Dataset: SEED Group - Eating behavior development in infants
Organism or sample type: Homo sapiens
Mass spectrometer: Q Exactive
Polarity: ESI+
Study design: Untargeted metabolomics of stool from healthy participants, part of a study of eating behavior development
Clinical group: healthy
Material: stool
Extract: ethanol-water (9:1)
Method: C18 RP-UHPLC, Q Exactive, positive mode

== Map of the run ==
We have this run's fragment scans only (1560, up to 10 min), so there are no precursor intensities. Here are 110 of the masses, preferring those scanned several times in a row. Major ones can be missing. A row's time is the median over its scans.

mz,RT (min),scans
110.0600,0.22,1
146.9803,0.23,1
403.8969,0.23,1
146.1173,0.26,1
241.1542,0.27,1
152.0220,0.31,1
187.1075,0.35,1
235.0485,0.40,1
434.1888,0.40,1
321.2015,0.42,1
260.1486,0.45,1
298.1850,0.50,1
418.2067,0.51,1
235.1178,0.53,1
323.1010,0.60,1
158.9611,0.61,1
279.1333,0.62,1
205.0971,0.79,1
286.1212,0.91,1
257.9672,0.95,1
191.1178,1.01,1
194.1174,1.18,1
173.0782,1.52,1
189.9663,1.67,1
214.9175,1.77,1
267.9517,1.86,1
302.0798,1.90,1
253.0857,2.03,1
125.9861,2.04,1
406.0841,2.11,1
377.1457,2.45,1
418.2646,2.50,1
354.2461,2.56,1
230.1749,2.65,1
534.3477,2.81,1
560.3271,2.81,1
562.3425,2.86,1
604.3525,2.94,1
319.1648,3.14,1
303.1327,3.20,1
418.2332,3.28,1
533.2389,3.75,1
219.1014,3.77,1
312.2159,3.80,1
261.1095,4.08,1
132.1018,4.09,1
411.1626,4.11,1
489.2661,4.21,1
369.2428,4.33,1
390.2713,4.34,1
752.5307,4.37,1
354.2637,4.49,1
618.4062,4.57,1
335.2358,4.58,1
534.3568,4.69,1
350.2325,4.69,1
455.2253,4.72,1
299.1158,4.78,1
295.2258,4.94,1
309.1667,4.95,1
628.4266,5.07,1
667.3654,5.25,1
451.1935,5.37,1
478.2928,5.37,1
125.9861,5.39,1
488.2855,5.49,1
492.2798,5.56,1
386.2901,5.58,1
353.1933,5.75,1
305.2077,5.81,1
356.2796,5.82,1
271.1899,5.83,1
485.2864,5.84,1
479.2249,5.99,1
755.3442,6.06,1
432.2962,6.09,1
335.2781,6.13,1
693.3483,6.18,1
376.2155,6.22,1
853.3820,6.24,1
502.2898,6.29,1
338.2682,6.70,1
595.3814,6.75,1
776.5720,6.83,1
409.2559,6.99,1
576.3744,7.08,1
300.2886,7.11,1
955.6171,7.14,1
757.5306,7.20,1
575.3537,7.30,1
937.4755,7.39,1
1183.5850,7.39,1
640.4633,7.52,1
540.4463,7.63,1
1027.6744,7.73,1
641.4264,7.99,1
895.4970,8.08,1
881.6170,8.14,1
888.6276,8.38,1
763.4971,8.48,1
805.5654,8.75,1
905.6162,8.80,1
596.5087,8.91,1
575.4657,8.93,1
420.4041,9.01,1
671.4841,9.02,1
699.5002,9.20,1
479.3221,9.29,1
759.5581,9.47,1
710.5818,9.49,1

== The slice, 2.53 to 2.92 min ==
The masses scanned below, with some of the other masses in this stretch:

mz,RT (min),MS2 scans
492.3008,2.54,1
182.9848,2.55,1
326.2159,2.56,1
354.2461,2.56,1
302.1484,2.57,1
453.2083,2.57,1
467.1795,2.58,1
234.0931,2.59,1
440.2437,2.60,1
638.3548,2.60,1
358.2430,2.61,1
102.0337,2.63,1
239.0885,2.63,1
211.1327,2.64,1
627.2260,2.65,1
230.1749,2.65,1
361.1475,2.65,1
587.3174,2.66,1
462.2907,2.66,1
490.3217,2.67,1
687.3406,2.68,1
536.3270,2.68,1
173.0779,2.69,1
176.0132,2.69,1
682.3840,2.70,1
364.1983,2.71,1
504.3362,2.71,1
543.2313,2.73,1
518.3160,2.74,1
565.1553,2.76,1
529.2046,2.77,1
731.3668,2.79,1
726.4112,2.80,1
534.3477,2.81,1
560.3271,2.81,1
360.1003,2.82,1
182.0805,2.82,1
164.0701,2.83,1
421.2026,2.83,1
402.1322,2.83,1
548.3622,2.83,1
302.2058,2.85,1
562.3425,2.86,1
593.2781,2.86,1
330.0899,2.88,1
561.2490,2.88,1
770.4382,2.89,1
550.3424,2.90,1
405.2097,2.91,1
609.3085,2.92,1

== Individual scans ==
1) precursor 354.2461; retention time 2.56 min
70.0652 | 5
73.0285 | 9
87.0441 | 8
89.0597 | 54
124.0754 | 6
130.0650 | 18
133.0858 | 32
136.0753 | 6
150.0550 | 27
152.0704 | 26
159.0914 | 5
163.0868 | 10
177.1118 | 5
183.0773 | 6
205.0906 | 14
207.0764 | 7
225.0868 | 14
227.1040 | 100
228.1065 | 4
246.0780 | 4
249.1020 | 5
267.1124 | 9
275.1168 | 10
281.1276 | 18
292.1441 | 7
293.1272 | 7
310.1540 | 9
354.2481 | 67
Composition C16H36NO7+; not identified further. This scan alone may not settle the call.
Peak assignments:
- 73.0285 C3H5O2+
- 87.0441 C4H7O2+
- 89.0597 C4H9O2+
- 150.0550 C8H8NO2+
- 152.0704 C8H10NO2+
- 177.1118 C8H17O4+ (loss of C8H19NO3)
- 354.2481 C16H36NO7+ precursor

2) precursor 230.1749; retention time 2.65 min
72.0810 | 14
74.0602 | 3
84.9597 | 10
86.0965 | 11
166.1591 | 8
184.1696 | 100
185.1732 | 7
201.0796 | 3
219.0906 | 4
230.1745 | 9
C12H24NO3+; most likely C12H23NO3 as [M+H]+. No structure assigned.
Peak assignments:
- 72.0810 C4H10N+ (loss of C8H14O3)
- 86.0965 C5H12N+ (loss of C7H12O3)
- 166.1591 C11H20N+ (loss of CH2O2 + H2O)
- 184.1696 C11H22NO+ (loss of CH2O2)
- 230.1745 C12H24NO3+ precursor

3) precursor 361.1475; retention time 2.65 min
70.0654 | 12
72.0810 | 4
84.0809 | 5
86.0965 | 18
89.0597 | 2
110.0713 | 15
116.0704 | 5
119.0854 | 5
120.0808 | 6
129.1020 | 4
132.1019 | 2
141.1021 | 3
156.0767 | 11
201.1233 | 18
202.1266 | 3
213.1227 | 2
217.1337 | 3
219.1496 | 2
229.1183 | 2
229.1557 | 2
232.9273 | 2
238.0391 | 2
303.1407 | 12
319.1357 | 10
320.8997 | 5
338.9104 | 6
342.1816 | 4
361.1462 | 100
By mass alone: 156.0767 C6H10N3O2+, 141.1021 C7H13N2O+, 132.1019 C6H14NO2+, 120.0808 C8H10N+, 119.0854 C9H11+, 116.0704 C5H10NO2+, 110.0713 C5H8N3+, 89.0597 C4H9O2+, 86.0965 C5H12N+, 84.0809 C5H10N+, 72.0810 C4H10N+, 70.0654 C4H8N+. Commonly read as 120.0808 (phenylalanine immonium), 110.0713 (histidine immonium), 86.0965 (leucine or isoleucine immonium), though other structures fit. No confident formula. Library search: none.

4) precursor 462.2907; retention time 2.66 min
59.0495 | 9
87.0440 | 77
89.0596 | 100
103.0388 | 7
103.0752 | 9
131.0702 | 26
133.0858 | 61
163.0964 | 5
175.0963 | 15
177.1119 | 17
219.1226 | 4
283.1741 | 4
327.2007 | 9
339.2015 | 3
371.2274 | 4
[M+NH4]+ of C19H40O11; a weak lead is OCCOCCOCCOCCOCCOCCOCCOCCOCCOCO or something close to it.
Peak assignments:
- 59.0495 C3H7O+
- 87.0440 C4H7O2+
- 89.0596 C4H9O2+
- 103.0388 C4H7O3+
- 103.0752 C5H11O2+
- 131.0702 C6H11O3+
- 163.0964 C7H15O4+
- 175.0963 C8H15O4+
- 177.1119 C8H17O4+
- 327.2007 C14H31O8+ (loss of C5H13NO3)

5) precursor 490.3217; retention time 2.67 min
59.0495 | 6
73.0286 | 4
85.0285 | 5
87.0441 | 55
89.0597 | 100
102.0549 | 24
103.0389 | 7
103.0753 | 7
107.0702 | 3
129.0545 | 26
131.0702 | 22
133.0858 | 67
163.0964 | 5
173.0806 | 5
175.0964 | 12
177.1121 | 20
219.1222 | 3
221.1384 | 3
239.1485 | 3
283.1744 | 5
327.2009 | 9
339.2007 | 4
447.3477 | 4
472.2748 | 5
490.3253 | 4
Tentative composition C21H48NO11+. Likely class: Organooxygen compounds.
Peak assignments:
- 59.0495 C3H7O+
- 85.0285 C4H5O2+
- 87.0441 C4H7O2+
- 89.0597 C4H9O2+
- 103.0389 C4H7O3+
- 103.0753 C5H11O2+
- 129.0545 C6H9O3+
- 131.0702 C6H11O3+
- 163.0964 C7H15O4+
- 173.0806 C8H13O4+
- 175.0964 C8H15O4+
- 177.1121 C8H17O4+
- 283.1744 C12H27O7+
- 327.2009 C14H31O8+ (loss of C7H17NO3)
- 490.3253 C21H48NO11+ precursor

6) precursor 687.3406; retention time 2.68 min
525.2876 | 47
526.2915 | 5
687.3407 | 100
C28H56NaO17+; most likely C28H56O17 as [M+Na]+. No structure assigned.
Possible structures for C28H56O17 [M+Na]+ (probability):
- 0.18 OCCOCCOCCOCCOCCOCCOCCOCCOCCOCCOCCOC1OC(CO)C(O)C(O)C1O (in silico)
- 0.82 something else
Peak assignments:
- 525.2876 C22H46NaO12+ (loss of C6H10O5)
- 687.3407 C28H56NaO17+ precursor

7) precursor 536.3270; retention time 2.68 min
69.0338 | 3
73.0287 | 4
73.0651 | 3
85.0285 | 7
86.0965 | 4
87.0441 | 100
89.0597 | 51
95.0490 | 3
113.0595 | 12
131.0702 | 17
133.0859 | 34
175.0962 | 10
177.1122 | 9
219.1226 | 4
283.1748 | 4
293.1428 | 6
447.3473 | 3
C22H50NO13+; most likely C22H46O13 as [M+NH4]+. No structure assigned.
Peak assignments:
- 85.0285 C4H5O2+
- 87.0441 C4H7O2+
- 89.0597 C4H9O2+
- 113.0595 C6H9O2+
- 131.0702 C6H11O3+
- 175.0962 C8H15O4+
- 177.1122 C8H17O4+

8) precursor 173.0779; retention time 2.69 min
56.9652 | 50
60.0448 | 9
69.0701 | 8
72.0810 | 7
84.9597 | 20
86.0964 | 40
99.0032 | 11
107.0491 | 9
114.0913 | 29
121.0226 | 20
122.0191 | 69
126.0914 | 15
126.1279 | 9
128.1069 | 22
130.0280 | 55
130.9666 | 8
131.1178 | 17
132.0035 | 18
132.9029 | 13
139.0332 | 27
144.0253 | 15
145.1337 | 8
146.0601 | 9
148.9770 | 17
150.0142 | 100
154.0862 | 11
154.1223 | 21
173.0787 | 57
No confident formula. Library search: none.

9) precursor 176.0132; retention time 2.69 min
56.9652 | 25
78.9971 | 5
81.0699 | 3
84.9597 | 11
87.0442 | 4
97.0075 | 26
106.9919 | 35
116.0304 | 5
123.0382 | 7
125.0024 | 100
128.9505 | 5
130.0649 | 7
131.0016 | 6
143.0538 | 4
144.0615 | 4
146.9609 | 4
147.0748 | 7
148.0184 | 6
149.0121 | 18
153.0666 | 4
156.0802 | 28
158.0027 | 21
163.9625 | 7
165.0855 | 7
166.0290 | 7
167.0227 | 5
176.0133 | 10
Reads as calcium adduct ion (CaC6H6N3O+).

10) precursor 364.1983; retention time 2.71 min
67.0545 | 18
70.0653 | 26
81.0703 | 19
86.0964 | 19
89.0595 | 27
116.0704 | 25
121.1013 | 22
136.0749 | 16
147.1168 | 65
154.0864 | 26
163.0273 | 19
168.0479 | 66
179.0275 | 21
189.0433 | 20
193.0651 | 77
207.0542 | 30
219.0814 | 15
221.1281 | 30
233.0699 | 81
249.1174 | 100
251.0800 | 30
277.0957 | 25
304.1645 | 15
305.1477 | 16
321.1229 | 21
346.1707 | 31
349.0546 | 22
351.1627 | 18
By mass alone: 154.0864 C8H12NO2+, 147.1168 C11H15+, 121.1013 C9H13+, 116.0704 C5H10NO2+, 89.0595 C4H9O2+, 86.0964 C5H12N+, 81.0703 C6H9+, 70.0653 C4H8N+, 67.0545 C5H7+. Commonly read as 89.0595 (polyethylene glycol unit), 86.0964 (leucine or isoleucine immonium), 70.0653 (proline immonium), though other structures fit. No confident formula. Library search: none.

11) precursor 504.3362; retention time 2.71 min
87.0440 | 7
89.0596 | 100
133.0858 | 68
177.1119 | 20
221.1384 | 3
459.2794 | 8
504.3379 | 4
Tentatively CCOCCOCCOCCOCCOCCOCCOCCOCCOCCOCCO (C22H46O11, [M+NH4]+).
Possible structures for C22H46O11 [M+NH4]+ (probability):
- 0.64 CCOCCOCCOCCOCCOCCOCCOCCOCCOCCOCCO
- 0.03 OCCOCCOCCOCCOCCCCOCCOCCOCCOCCOCCO
- 0.33 something else
Peak assignments:
- 87.0440 C4H7O2+
- 89.0596 C4H9O2+
- 177.1119 C8H17O4+
- 459.2794 C20H43O11+ (loss of C2H7N)
- 504.3379 C22H50NO11+ precursor

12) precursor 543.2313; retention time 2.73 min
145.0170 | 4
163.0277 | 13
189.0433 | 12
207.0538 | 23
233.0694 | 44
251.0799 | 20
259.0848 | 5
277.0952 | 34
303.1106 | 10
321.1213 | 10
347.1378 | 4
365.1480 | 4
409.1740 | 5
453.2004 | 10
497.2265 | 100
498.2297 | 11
Tentative composition C26H36N2NaO9+. This ion alone may not settle the call.
Peak assignments:
- 233.0694 C13H10N2NaO+
- 251.0799 C13H12N2NaO2+
- 259.0848 C15H12N2NaO+
- 277.0952 C15H14N2NaO2+
- 303.1106 C17H16N2NaO2+
- 321.1213 C17H18N2NaO3+
- 365.1480 C19H22N2NaO4+ (loss of C7H14O5)
- 497.2265 C25H34N2NaO7+ (loss of CH2O2)

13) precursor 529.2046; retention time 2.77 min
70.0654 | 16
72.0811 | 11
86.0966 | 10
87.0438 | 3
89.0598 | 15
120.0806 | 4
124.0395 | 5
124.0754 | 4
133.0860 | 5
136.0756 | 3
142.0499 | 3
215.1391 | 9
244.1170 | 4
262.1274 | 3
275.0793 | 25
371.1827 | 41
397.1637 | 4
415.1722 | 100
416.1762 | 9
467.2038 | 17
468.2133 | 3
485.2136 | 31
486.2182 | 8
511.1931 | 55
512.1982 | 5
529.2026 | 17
Neutral losses: H2O to 511.1931, CO2 to 485.2136. By mass alone: 89.0598 C4H9O2+, 86.0966 C5H12N+, 72.0811 C4H10N+, 70.0654 C4H8N+. Commonly read as 70.0654 (proline immonium), though other structures fit. Ranked ion formulas (unconfirmed): C23H33N2O12+ 0.18. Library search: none.

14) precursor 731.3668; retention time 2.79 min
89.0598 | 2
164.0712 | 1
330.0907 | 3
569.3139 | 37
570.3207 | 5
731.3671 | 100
C30H60NaO18+; most likely C30H60O18 as [M+Na]+. No structure assigned. This scan alone may not settle the call.
Possible structures for C30H60O18 [M+Na]+ (probability):
- 0.10 OCCOCCOCCOCCOCCOCCOCCOCCOCCOCCOCCOCCOC1OC(CO)C(O)C(O)C1O (in silico)
- 0.90 something else
Peak assignments:
- 89.0598 C4H9O2+
- 569.3139 C24H50NaO13+ (loss of C6H10O5)
- 731.3671 C30H60NaO18+ precursor

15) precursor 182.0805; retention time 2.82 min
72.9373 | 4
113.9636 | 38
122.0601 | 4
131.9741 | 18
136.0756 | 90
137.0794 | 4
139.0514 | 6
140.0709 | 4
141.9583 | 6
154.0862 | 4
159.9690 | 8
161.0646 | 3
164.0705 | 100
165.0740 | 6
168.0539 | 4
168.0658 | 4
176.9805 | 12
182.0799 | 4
C9H12NO3+; most likely C9H11NO3 as [M+H]+. No structure assigned.
Peak assignments:
- 136.0756 C8H10NO+ (loss of CH2O2)
- 154.0862 C8H12NO2+ (loss of CO)
- 164.0705 C9H10NO2+ (loss of H2O)
- 168.0658 C8H10NO3+ (loss of CH2)
- 182.0799 C9H12NO3+ precursor

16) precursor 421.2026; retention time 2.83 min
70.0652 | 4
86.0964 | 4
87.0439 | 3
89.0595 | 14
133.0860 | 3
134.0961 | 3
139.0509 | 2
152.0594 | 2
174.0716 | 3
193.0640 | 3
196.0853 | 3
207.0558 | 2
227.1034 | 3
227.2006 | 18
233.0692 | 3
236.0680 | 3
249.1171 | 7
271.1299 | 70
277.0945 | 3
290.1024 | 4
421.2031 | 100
C17H34NaO10+; most likely C17H34O10 as [M+Na]+. No structure assigned. This ion alone may not settle the call.
Peak assignments:
- 87.0439 C4H7O2+
- 89.0595 C4H9O2+
- 193.0640 C14H9O+
- 227.2006 C14H27O2+ (loss of C3H7NaO8)
- 421.2031 C17H34NaO10+ precursor

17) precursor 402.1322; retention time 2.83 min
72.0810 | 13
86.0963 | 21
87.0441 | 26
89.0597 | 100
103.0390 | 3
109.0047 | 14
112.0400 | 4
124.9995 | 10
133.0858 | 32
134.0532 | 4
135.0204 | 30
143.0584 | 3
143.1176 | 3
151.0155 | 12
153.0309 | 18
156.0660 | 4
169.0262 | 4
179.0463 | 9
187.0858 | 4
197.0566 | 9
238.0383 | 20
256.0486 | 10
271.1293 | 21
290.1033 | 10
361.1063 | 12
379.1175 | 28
By mass alone: 89.0597 C4H9O2+, 87.0441 C4H7O2+, 86.0963 C5H12N+, 72.0810 C4H10N+. Commonly read as 89.0597 (polyethylene glycol unit), 86.0963 (leucine or isoleucine immonium), though other structures fit. No confident formula. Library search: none.

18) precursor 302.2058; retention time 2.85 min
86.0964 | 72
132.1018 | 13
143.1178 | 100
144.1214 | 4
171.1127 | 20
C14H28N3O4+; most likely C14H27N3O4 as [M+H]+. No structure assigned.
Possible structures for C14H27N3O4 [M+H]+ (probability):
- 0.17 Gly-Ile-Ile, CCC(C)C(NC(=O)C(NC(=O)CN)C(C)CC)C(=O)O
- 0.05 Gly-Leu-Ile, CCC(C)C(NC(=O)C(CC(C)C)NC(=O)CN)C(=O)O
- 0.04 Gly-Ile-Leu, CCC(C)C(NC(=O)CN)C(=O)NC(CC(C)C)C(=O)O
- 0.74 something else
Peak assignments:
- 86.0964 C5H12N+
- 132.1018 C6H14NO2+ (loss of C8H14N2O2)
- 143.1178 C7H15N2O+ (loss of C7H13NO3)
- 171.1127 C8H15N2O2+ (loss of C6H13NO2)

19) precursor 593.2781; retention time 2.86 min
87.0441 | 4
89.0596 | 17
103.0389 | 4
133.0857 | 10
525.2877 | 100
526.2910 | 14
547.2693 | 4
By mass alone: 89.0596 C4H9O2+. Commonly read as 89.0596 (polyethylene glycol unit), though other structures fit. Ranked ion formulas (unconfirmed): C31H45O9S+ 0.55. If right, neutral C31H44O9S, [M+H]+. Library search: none.

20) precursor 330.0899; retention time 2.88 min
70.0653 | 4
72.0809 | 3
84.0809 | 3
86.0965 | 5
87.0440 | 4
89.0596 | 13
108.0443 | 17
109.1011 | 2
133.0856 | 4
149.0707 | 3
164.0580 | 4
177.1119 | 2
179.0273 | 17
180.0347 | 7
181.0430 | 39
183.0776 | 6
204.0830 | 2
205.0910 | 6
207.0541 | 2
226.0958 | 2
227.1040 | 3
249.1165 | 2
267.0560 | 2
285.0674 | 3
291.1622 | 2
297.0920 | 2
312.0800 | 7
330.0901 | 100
Tentative composition C16H16N3O3S+.
Peak assignments:
- 70.0653 C4H8N+
- 72.0809 C4H10N+
- 84.0809 C5H10N+
- 87.0440 C4H7O2+
- 108.0443 C6H6NO+
- 149.0707 C8H9N2O+ (loss of C8H7NO2S)
- 164.0580 C8H8N2O2+•
- 179.0273 C8H7N2OS+ (loss of C8H9NO2)
- 180.0347 C8H8N2OS+•
- 181.0430 C8H9N2OS+ (loss of C8H7NO2)
- 204.0830 C12H14NS+ (loss of C4H2N2O3)
- 207.0541 C13H7N2O+ (loss of C3H9NO2S)
- 312.0800 C16H14N3O2S+ (loss of H2O)
- 330.0901 C16H16N3O3S+ precursor

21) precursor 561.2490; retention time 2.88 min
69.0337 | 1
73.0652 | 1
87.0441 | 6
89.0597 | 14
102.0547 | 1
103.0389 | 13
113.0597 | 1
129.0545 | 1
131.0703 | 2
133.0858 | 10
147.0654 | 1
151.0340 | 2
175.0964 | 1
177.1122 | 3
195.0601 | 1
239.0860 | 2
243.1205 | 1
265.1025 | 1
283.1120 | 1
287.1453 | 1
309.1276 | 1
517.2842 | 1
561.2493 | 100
Ranked ion formulas (unconfirmed): C21H41N2O15+ 0.60. Assuming C21H41N2O15+: fragments: 309.1276 C11H21N2O8+, 287.1453 C9H23N2O8+, 265.1025 C9H17N2O7+, 195.0601 C5H11N2O6+, 177.1122 C8H17O4+, 175.0964 C8H15O4+, 151.0340 C3H7N2O5+, 147.0654 C6H11O4+, 131.0703 C6H11O3+, 129.0545 C6H9O3+, 113.0597 C6H9O2+, 103.0389 C4H7O3+, 102.0547 C4H8NO2+, 89.0597 C4H9O2+, 87.0441 C4H7O2+, 73.0652 C4H9O+, 69.0337 C4H5O+. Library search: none.

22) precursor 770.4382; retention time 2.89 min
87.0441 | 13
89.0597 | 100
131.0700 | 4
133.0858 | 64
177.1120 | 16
By mass alone: 89.0597 C4H9O2+, 87.0441 C4H7O2+. Commonly read as 89.0597 (polyethylene glycol unit), though other structures fit. No confident formula. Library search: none.

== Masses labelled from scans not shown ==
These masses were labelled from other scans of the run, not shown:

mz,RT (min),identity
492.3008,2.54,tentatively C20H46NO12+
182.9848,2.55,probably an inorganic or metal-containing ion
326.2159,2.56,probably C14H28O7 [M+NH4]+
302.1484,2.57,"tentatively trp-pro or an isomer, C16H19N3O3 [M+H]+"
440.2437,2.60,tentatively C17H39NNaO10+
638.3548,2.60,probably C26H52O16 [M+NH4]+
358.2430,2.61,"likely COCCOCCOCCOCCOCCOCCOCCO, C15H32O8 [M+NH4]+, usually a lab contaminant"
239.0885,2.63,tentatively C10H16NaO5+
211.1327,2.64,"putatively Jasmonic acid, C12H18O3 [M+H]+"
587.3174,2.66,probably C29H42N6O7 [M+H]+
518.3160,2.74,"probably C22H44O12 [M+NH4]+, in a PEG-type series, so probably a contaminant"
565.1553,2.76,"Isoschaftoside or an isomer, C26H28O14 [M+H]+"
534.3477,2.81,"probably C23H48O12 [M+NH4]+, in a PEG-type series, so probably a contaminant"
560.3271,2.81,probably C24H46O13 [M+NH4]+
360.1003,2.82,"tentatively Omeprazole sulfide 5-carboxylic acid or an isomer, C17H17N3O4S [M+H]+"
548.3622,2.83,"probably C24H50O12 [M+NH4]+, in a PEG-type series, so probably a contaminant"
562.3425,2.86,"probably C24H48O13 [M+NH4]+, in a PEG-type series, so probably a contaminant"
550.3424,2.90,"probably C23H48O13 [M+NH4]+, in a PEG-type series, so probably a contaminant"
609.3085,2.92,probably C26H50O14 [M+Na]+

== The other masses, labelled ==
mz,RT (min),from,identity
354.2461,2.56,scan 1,probably C16H36NO7+
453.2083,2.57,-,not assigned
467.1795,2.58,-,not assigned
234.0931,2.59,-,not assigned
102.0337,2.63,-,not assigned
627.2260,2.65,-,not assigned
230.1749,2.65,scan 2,probably C12H23NO3 [M+H]+
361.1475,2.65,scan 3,not assigned
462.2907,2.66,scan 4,"tentatively OCCOCCOCCOCCOCCOCCOCCOCCOCCOCO or an isomer, C19H40O11 [M+NH4]+, usually a lab contaminant"
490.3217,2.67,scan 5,"tentatively C21H48NO11+, in a PEG-type series, so probably a contaminant"
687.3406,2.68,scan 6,probably C28H56O17 [M+Na]+
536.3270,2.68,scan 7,probably C22H46O13 [M+NH4]+
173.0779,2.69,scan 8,not assigned
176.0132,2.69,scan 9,probably a calcium adduct ion
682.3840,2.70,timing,probably [M+NH4]+ of the molecule that gives 687.3406 (C28H56O17)
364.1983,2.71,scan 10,not assigned
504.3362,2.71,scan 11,"tentatively CCOCCOCCOCCOCCOCCOCCOCCOCCOCCOCCO, C22H46O11 [M+NH4]+, usually a lab contaminant"
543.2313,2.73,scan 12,tentatively C26H36N2NaO9+
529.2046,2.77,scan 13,not assigned
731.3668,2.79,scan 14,probably C30H60O18 [M+Na]+
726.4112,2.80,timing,probably [M+NH4]+ of the molecule that gives 731.3668 (C30H60O18)
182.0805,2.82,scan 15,probably C9H11NO3 [M+H]+
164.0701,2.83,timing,probably [M+H-H2O]+ of the molecule that gives 182.0805 (C9H11NO3)
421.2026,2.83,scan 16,probably C17H34O10 [M+Na]+
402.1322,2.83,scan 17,not assigned
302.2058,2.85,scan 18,probably C14H27N3O4 [M+H]+
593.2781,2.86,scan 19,not assigned
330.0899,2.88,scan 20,tentatively C16H16N3O3S+
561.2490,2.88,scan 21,not assigned
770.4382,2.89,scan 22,not assigned
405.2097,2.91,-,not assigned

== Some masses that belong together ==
- At 2.68 min, 2 masses probably come from one molecule, C28H56O17: 687.3406 [M+Na]+ and 682.3840 [M+NH4]+.
- At 2.79 min, 2 masses probably come from one molecule, C30H60O18: 731.3668 [M+Na]+ and 726.4112 [M+NH4]+.
- At 2.82 min, 2 masses probably come from one molecule, C9H11NO3: 182.0805 [M+H]+ and 164.0701 [M+H-H2O]+.